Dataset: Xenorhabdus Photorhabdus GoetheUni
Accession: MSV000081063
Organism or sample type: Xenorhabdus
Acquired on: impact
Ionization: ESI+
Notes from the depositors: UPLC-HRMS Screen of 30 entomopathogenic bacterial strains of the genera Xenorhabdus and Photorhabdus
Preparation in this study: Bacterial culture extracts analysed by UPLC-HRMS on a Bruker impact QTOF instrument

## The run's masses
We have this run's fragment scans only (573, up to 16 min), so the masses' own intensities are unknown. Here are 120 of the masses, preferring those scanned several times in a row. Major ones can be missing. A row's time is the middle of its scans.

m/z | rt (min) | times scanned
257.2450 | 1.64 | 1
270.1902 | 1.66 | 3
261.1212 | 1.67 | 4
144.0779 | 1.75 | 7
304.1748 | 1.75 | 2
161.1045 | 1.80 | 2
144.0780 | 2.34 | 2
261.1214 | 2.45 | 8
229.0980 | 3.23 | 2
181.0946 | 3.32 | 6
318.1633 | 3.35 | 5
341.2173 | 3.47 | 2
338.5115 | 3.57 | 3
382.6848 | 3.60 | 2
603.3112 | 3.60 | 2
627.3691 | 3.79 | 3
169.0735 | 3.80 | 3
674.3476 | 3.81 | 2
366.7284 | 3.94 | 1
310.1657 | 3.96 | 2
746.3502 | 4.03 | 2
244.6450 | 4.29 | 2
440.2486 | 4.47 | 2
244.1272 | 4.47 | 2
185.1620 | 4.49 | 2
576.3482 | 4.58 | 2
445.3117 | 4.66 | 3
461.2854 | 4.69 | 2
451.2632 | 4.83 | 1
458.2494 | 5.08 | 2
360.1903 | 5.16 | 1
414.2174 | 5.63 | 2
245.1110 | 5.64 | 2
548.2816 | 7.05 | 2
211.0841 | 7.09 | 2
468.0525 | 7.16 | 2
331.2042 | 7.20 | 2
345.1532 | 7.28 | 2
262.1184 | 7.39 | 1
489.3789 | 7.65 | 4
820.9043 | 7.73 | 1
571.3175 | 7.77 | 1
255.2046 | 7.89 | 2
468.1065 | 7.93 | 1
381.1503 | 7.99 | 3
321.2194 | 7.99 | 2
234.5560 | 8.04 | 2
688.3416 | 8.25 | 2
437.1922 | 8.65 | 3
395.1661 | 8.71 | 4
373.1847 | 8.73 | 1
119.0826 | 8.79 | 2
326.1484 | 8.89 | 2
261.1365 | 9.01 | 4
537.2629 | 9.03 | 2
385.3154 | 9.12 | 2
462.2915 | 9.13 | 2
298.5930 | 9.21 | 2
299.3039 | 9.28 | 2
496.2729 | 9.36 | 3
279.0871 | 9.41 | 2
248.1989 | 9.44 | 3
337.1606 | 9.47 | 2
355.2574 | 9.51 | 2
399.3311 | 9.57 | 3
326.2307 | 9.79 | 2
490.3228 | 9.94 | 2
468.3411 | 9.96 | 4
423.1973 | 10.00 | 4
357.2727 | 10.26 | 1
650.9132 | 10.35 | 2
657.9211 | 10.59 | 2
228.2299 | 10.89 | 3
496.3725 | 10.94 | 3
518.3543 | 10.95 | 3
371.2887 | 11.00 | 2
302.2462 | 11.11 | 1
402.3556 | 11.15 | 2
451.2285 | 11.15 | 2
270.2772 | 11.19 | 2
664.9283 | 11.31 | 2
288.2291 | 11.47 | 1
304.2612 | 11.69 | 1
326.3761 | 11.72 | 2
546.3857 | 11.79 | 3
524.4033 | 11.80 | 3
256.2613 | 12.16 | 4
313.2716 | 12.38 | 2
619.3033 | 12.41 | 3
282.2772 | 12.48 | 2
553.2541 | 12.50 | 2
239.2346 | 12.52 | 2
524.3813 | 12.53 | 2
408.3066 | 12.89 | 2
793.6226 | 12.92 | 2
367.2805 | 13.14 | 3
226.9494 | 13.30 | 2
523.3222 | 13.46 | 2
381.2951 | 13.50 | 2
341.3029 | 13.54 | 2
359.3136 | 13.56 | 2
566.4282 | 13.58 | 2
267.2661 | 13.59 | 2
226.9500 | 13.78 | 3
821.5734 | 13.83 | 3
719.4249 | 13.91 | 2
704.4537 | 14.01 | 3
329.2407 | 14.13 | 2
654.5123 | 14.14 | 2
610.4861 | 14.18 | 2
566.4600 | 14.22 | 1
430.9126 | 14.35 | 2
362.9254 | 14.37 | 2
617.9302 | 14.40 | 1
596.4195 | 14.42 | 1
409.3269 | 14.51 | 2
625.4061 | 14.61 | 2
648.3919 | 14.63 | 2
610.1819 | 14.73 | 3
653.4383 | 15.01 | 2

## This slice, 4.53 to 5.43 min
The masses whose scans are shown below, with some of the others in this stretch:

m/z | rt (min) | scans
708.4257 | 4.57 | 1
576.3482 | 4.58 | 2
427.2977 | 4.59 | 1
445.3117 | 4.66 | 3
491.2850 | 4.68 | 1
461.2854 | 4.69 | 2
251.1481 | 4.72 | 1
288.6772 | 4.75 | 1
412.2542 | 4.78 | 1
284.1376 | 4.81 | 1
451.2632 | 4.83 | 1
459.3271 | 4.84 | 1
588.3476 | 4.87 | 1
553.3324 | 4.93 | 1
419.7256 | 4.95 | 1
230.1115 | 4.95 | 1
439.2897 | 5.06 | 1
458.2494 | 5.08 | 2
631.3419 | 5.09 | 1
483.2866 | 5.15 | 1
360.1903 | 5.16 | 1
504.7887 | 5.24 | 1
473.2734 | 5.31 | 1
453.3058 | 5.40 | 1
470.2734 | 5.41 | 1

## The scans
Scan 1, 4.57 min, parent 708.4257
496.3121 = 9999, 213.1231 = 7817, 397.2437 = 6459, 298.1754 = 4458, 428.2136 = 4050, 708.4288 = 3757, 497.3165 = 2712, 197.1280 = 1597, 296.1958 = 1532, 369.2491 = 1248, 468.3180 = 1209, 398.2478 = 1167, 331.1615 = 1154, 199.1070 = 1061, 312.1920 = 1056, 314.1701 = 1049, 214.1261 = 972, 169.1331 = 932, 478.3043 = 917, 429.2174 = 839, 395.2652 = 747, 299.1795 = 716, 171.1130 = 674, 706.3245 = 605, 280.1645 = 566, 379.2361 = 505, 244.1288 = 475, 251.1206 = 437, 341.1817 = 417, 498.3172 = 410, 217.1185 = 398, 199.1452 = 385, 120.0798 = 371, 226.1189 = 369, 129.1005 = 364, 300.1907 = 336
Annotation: Likely CC(C)C(NC(=O)C(NC(=O)C1CCCN1C(=O)C(N)C(C)O)C(C)C)C(=O)NC(C(=O)N1CCCC1C(=O)N1CCCC1C(=O)O)C(C)C or a close isomer (C34H57N7O9, [M+H]+). (p = 0.77). Class: Polypeptides.
Peaks:
169.1331 C9H17N2O+
197.1280 C10H17N2O2+
199.1070 C9H15N2O3+
244.1288 C11H14N7+
280.1645 C14H22N3O3+
296.1958 C15H26N3O3+
312.1920 C16H22N7+
379.2361 C24H31N2O2+
468.3180 C28H42N3O3+
708.4288 C34H58N7O9+ precursor

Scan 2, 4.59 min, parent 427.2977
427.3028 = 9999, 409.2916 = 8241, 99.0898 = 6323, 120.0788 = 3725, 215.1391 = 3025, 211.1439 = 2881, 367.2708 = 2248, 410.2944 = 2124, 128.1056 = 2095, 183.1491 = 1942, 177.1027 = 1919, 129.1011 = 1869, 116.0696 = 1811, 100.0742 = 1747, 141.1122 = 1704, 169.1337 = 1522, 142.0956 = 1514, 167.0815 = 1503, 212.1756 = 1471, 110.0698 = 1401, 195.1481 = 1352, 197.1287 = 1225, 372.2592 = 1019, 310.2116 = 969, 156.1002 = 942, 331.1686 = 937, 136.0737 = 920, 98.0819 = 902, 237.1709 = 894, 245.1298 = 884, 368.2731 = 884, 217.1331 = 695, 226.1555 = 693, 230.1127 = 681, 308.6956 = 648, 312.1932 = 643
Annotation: Low-mass fragments fit 141.1122 C6H13N4+, 116.0696 C5H10NO2+, 110.0698 C5H8N3+. Possible markers: 110.0698 (histidine immonium).

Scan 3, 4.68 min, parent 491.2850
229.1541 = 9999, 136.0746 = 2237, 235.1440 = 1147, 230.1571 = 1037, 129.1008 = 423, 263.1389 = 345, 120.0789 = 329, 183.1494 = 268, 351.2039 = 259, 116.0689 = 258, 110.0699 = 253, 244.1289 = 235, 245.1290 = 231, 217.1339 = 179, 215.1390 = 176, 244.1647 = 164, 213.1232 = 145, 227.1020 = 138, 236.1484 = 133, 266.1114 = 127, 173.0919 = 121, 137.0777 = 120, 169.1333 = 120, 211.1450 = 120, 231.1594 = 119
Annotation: Ion formula C25H39N4O6+; adduct and structure open. (p = 0.99). Class: Carboxylic acids and derivatives.
Peaks:
129.1008 C6H13N2O+
136.0746 C8H10NO+
229.1541 C11H21N2O3+

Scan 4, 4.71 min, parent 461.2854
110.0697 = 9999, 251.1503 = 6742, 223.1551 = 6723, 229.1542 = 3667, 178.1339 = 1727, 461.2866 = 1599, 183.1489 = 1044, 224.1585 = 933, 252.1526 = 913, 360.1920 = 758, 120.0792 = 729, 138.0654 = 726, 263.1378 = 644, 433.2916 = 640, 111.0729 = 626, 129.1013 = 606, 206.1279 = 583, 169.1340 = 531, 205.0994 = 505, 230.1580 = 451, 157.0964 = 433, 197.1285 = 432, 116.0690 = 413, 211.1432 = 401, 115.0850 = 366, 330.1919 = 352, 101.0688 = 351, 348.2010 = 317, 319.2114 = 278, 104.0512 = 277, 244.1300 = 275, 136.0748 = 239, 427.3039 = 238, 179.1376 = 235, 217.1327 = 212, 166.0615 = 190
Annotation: Best ion formula, uncertain: C23H37N6O4+. (p = 0.57).
Peaks:
110.0697 C5H8N3+
116.0690 C5H10NO2+
120.0792 C8H10N+
129.1013 C6H13N2O+
138.0654 C6H8N3O+
157.0964 C7H13N2O2+
178.1339 C12H18O+•
205.0994 C16H13+
206.1279 C11H16N3O+
211.1432 C11H19N2O2+
223.1551 C13H21NO2+•
229.1542 C11H21N2O3+
251.1503 C14H21NO3+•
263.1378 C14H19N2O3+
461.2866 C23H37N6O4+ precursor

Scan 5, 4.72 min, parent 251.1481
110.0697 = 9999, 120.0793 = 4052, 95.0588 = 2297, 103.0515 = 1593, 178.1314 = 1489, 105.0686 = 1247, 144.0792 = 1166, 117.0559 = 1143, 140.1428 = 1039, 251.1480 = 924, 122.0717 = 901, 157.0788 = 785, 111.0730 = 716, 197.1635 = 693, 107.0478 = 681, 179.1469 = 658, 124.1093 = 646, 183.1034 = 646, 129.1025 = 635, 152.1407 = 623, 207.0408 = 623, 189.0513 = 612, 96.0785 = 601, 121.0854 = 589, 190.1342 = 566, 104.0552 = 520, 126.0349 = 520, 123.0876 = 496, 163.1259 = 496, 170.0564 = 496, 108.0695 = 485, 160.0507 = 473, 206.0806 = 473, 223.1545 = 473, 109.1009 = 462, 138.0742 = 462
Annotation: Low-mass fragments fit 144.0792 C10H10N+, 140.1428 C9H18N+, 120.0793 C8H10N+, 110.0697 C5H8N3+. Possible markers: 120.0793 (phenylalanine immonium), 110.0697 (histidine immonium). Ranked ion formulas (unconfirmed): C12H19N4O2+, score 0.13.

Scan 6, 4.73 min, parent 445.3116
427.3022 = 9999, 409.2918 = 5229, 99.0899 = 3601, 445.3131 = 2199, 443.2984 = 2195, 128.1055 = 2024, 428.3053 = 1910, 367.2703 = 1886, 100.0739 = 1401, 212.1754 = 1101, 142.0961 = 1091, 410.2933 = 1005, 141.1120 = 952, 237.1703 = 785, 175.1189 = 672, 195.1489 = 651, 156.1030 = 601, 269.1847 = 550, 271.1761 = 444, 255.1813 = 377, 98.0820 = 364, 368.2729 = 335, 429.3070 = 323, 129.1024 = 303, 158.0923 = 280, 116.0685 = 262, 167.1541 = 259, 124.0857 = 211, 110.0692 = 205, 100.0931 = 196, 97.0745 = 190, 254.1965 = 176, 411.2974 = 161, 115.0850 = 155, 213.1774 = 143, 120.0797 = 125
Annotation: Best ion formula, uncertain: C20H41N6O5+. This ion alone may not settle the call.

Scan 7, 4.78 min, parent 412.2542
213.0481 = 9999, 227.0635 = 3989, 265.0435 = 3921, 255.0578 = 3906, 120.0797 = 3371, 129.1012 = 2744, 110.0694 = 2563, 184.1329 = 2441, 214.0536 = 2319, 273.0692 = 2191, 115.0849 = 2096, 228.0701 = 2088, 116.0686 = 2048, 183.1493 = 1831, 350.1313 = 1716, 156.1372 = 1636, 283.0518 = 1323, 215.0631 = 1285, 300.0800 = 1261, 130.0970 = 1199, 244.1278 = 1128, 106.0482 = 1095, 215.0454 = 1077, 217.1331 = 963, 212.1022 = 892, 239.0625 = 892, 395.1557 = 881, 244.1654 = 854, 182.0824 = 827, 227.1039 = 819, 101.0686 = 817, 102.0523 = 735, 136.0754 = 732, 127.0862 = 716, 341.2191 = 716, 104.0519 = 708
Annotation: Low-mass fragments fit 156.1372 C9H18NO+, 136.0754 C8H10NO+, 127.0862 C6H11N2O+, 120.0797 C8H10N+. Possible markers: 120.0797 (phenylalanine immonium).

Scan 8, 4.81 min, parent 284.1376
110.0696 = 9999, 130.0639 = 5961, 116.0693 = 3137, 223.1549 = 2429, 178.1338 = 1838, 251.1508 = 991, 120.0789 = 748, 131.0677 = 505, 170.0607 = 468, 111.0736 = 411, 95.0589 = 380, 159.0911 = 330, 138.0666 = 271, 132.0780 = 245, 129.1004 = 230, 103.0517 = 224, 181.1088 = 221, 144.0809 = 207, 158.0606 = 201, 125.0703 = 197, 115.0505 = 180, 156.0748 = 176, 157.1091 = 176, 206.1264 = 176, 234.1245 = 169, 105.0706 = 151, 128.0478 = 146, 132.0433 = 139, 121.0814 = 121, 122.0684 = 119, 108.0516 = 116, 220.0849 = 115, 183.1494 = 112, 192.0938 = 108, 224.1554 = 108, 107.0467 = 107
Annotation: [M+H]+ of C16H17N3O2: cyclo(L-Trp-L-Pro), O=C1NC(Cc2c[nH]c3ccccc23)C(=O)N2CCCC12, or an isomer much like it. This scan alone may not settle the call. (p = 0.91).
Peaks:
110.0696 C5H8N3+
116.0693 C5H10NO2+
130.0639 C9H8N+

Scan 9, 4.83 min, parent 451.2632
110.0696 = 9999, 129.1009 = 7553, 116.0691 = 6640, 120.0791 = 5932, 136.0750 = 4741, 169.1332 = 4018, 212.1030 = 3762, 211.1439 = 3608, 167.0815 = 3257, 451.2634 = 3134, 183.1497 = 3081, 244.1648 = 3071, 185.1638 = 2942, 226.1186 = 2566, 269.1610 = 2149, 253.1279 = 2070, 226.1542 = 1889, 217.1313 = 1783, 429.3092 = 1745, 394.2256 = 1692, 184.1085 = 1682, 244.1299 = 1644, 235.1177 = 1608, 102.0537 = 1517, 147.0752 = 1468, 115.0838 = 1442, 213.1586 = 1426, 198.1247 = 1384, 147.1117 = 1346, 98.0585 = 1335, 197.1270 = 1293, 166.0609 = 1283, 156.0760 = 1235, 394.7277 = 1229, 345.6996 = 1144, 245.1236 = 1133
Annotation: Low-mass fragments fit 147.1117 C6H15N2O2+, 147.0752 C5H11N2O3+, 136.0750 C8H10NO+, 120.0791 C8H10N+, 116.0691 C5H10NO2+, 102.0537 C4H8NO2+. Possible markers: 136.0750 (tyrosine immonium), 120.0791 (phenylalanine immonium).

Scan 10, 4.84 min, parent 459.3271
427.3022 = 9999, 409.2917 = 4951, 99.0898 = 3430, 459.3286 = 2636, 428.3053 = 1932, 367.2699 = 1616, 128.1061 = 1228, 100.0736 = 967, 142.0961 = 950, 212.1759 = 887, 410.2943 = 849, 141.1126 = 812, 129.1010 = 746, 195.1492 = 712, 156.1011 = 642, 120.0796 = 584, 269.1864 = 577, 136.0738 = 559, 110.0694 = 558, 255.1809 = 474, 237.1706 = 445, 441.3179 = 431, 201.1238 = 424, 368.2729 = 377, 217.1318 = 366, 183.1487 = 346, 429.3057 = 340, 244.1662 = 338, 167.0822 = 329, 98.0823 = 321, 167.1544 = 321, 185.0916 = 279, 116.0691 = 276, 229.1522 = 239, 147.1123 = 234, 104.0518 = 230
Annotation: Low-mass fragments fit 156.1011 C8H14NO2+, 142.0961 C6H12N3O+, 141.1126 C6H13N4+, 128.1061 C7H14NO+, 120.0796 C8H10N+.

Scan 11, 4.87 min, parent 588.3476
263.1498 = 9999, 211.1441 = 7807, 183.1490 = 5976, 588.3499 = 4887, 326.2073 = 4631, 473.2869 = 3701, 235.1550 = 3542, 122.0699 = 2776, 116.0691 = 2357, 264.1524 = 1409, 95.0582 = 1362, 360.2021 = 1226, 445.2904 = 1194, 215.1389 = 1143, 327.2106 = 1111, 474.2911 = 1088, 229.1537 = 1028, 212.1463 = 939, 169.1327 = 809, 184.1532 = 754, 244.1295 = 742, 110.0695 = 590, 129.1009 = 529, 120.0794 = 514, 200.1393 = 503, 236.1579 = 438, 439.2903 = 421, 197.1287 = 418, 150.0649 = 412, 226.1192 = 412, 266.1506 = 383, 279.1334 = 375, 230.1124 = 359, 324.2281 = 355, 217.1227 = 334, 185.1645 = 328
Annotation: Best ion formula, uncertain: C29H46N7O6+. (p = 0.72).
Peaks:
116.0691 C5H10NO2+
120.0794 C8H10N+
122.0699 C6H8N3+
129.1009 C6H13N2O+
150.0649 C7H8N3O+
169.1327 C9H17N2O+
229.1537 C11H21N2O3+
235.1550 C14H21NO2+•
244.1295 C11H14N7+
263.1498 C15H21NO3+•
326.2073 C17H24N7+
588.3499 C29H46N7O6+ precursor

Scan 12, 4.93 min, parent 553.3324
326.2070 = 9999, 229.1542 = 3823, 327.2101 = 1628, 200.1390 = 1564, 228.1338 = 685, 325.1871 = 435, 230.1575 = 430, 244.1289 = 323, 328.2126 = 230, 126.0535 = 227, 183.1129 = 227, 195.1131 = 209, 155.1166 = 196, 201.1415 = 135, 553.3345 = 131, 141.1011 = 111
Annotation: Tentatively CCC(C)C(NC(=O)C(N)CC(N)=O)C(=O)N1CCCC1C(=O)N1CCCC1C(=O)NC(CC(C)C)C(=O)O or a related isomer (C26H44N6O7, [M+H]+). (p = 0.52). Class: Polypeptides.
Peaks:
229.1542 C11H21N2O3+
553.3345 C26H45N6O7+ precursor

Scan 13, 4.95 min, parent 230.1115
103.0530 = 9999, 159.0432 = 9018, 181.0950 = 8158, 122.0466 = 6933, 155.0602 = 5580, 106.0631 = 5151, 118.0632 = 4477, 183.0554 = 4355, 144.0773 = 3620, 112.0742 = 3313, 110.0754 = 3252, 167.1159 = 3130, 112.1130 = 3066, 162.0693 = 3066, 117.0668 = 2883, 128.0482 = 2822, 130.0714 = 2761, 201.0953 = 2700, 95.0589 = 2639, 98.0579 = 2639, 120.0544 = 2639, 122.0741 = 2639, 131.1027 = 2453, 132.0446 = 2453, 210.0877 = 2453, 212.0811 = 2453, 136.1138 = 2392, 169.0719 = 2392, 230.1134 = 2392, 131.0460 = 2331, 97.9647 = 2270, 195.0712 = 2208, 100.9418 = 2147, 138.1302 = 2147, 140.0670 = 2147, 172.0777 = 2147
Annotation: Best ion formula, uncertain: C9H16N3O4+. May be an in-source fragment.

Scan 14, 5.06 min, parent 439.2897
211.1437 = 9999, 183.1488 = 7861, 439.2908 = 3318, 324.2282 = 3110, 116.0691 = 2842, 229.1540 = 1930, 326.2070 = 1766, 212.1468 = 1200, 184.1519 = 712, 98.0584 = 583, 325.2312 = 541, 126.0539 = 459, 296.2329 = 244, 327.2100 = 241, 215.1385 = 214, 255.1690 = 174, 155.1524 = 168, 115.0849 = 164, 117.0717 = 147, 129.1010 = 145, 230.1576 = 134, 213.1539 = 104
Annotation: C22H39N4O5+; most likely C22H38N4O5 as [M+H]+. No structure assigned. (p = 0.97). Class: Polypeptides.
Peaks:
116.0691 C5H10NO2+
126.0539 C6H8NO2+
183.1488 C10H19N2O+
211.1437 C11H19N2O2+
229.1540 C11H21N2O3+
439.2908 C22H39N4O5+ precursor
Candidates for C22H38N4O5 [M+H]+, with the chance of each:
CC(C)CC(N)C(=O)N1CCCC1C(=O)NC(CC(C)C)C(=O)N1CCCC1C(=O)O (in silico), p=0.07
CCC(C)C(N)C(=O)N1CCCC1C(=O)NC(CC(C)C)C(=O)N1CCCC1C(=O)O (in silico), p=0.04
CCC(C)C(NC(=O)C1CCCN1C(=O)C(N)CC(C)C)C(=O)N1CCCC1C(=O)O (in silico), p=0.03
not listed, p=0.86

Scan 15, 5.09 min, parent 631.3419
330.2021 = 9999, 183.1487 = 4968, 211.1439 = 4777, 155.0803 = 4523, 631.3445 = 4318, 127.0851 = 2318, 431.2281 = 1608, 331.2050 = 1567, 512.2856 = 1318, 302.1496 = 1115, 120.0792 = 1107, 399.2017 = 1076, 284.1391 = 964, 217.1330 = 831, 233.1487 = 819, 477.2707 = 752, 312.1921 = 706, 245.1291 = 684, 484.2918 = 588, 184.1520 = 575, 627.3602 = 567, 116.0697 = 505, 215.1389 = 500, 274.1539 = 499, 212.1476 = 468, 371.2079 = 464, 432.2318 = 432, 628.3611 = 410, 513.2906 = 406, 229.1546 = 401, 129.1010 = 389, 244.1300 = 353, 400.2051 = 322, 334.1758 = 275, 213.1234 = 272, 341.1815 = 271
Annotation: C31H47N6O8+; most likely C31H46N6O8 as [M+H]+. No structure assigned. (p = 0.95). Class: Polypeptides.
Peaks:
116.0697 C5H10NO2+
120.0792 C8H10N+
127.0851 C6H11N2O+
155.0803 C7H11N2O2+
183.1487 C10H19N2O+
217.1330 C13H17N2O+
274.1539 C15H20N3O2+
431.2281 C24H33NO6+•
477.2707 C29H37N2O4+
631.3445 C31H47N6O8+ precursor

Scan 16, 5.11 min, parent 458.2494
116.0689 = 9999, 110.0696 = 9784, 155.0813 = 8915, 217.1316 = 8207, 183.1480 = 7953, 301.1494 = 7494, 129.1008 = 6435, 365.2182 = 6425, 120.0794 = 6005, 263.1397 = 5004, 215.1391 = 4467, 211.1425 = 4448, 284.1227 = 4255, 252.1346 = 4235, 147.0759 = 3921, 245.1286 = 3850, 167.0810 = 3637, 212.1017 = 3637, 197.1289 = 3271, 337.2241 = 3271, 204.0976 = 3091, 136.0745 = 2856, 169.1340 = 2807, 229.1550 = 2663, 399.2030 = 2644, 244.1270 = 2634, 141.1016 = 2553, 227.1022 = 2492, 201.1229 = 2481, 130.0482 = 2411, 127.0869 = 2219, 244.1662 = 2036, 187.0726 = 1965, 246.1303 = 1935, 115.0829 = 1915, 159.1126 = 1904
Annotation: Best ion formula, uncertain: C22H32N7O4+. This scan alone may not settle the call. (p = 0.67).
Peaks:
110.0696 C5H8N3+
116.0689 C5H10NO2+
120.0794 C8H10N+
129.1008 C6H13N2O+
130.0482 C5H8NO3+
136.0745 C8H10NO+
141.1016 C7H13N2O+
147.0759 C5H11N2O3+
155.0813 C7H11N2O2+
159.1126 C7H15N2O2+
167.0810 C8H11N2O2+
183.1480 C10H19N2O+
187.0726 C10H9N3O+•
201.1229 C9H17N2O3+
204.0976 C8H10N7+
211.1425 C11H19N2O2+
212.1017 C9H14N3O3+
217.1316 C13H17N2O+
229.1550 C14H19N3+•
244.1270 C10H18N3O4+
263.1397 C17H17N3+•
284.1227 C13H14N7O+
365.2182 C21H27N5O+•

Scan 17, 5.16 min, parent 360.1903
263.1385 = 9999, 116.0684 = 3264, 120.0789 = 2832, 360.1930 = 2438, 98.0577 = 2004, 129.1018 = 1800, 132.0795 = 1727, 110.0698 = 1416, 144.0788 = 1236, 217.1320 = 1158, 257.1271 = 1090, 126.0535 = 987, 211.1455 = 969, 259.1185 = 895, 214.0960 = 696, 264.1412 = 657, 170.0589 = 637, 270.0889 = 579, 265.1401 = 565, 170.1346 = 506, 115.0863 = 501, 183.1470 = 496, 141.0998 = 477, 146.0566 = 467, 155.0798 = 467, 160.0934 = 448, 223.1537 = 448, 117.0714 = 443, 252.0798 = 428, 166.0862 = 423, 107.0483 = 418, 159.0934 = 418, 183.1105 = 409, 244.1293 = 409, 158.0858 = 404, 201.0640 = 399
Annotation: C19H26N3O4+; most likely C19H25N3O4 as [M+H]+. No structure assigned. This scan alone may not settle the call. (p = 0.71).
Peaks:
107.0483 C7H7O+
110.0698 C5H8N3+
115.0863 C5H11N2O+
126.0535 C6H8NO2+
129.1018 C6H13N2O+
132.0795 C9H10N+
144.0788 C10H10N+
155.0798 C7H11N2O2+
170.0589 C11H8NO+
183.1470 C10H19N2O+
214.0960 C12H12N3O+
217.1320 C13H17N2O+
257.1271 C15H17N2O2+
263.1385 C14H19N2O3+ loss of C5H7NO
360.1930 C19H26N3O4+ precursor
Candidates for C19H25N3O4 [M+H]+, with the chance of each:
Pro-Pro-Phe, O=C(O)C(Cc1ccccc1)NC(=O)C1CCCN1C(=O)C1CCCN1, p=0.25
Pro-Phe-Pro, O=C(NC(Cc1ccccc1)C(=O)N1CCCC1C(=O)O)C1CCCN1, p=0.06
Phe-Pro-Pro, NC(Cc1ccccc1)C(=O)N1CCCC1C(=O)N1CCCC1C(=O)O, p=0.04
not listed, p=0.65

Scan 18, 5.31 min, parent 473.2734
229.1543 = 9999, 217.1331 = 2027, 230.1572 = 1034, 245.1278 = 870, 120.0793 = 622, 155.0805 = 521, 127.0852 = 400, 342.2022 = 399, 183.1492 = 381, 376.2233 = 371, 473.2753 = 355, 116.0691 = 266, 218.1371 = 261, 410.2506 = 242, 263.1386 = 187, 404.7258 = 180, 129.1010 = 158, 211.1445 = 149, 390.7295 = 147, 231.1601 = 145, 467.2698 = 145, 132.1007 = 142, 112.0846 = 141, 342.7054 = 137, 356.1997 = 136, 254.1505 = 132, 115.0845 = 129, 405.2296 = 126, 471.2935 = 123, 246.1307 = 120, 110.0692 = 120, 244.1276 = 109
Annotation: C25H37N4O5+; most likely C25H36N4O5 as [M+H]+. No structure assigned.

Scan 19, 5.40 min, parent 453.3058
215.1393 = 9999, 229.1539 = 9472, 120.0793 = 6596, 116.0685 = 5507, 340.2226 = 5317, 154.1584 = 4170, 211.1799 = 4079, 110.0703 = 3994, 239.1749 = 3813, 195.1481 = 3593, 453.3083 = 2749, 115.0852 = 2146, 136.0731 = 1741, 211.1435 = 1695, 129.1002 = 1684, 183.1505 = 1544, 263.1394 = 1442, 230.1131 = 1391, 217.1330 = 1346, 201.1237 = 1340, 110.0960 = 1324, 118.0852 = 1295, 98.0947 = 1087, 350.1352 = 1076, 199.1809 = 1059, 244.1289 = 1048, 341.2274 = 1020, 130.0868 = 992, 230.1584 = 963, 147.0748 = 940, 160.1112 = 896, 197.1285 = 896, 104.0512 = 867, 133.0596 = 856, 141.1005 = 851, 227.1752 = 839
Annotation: Best ion formula, uncertain: C23H41N4O5+. This scan alone may not settle the call. (p = 0.74).
Peaks:
110.0703 C5H8N3+
110.0960 C7H12N+
115.0852 C5H11N2O+
118.0852 C5H12NO2+
120.0793 C8H10N+
133.0596 C4H9N2O3+
136.0731 C6H8N4+•
141.1005 C7H13N2O+
147.0748 C5H11N2O3+
154.1584 C10H20N+
160.1112 C11H14N+
195.1481 C11H19N2O+
201.1237 C12H15N3+•
211.1435 C11H19N2O2+
211.1799 C12H23N2O+
215.1393 C13H17N3+•
217.1330 C13H17N2O+
229.1539 C11H21N2O3+
239.1749 C13H23N2O2+
453.3083 C23H41N4O5+ precursor

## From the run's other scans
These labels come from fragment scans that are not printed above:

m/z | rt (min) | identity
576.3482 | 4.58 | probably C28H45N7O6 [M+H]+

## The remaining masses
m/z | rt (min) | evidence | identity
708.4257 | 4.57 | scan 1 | likely CC(C)C(NC(=O)C(NC(=O)C1CCCN1C(=O)C(N)C(C)O)C(C)C)C(=O)NC(C(=O)N1CCCC1C(=O)N1CCCC1C(=O)O)C(C)C or an isomer, C34H57N7O9 [M+H]+
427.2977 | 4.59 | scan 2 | no label
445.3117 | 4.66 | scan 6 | tentatively C20H41N6O5+
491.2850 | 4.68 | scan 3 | C25H39N4O6+
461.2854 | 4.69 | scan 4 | tentatively C23H37N6O4+
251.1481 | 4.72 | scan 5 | no label
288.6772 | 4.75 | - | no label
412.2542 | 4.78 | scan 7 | no label
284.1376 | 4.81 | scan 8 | likely cyclo(L-Trp-L-Pro) or an isomer, C16H17N3O2 [M+H]+
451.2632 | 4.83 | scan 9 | no label
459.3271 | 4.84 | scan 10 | no label
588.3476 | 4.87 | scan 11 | tentatively C29H46N7O6+
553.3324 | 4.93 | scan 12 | tentatively CCC(C)C(NC(=O)C(N)CC(N)=O)C(=O)N1CCCC1C(=O)N1CCCC1C(=O)NC(CC(C)C)C(=O)O or an isomer, C26H44N6O7 [M+H]+
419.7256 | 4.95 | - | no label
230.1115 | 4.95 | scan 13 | tentatively C9H16N3O4+
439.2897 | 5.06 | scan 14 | probably C22H38N4O5 [M+H]+
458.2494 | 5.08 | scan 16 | tentatively C22H32N7O4+
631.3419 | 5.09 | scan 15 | probably C31H46N6O8 [M+H]+
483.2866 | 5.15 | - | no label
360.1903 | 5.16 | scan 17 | probably C19H25N3O4 [M+H]+
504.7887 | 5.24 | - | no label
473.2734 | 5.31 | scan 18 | probably C25H36N4O5 [M+H]+
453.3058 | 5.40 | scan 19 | tentatively C23H41N4O5+
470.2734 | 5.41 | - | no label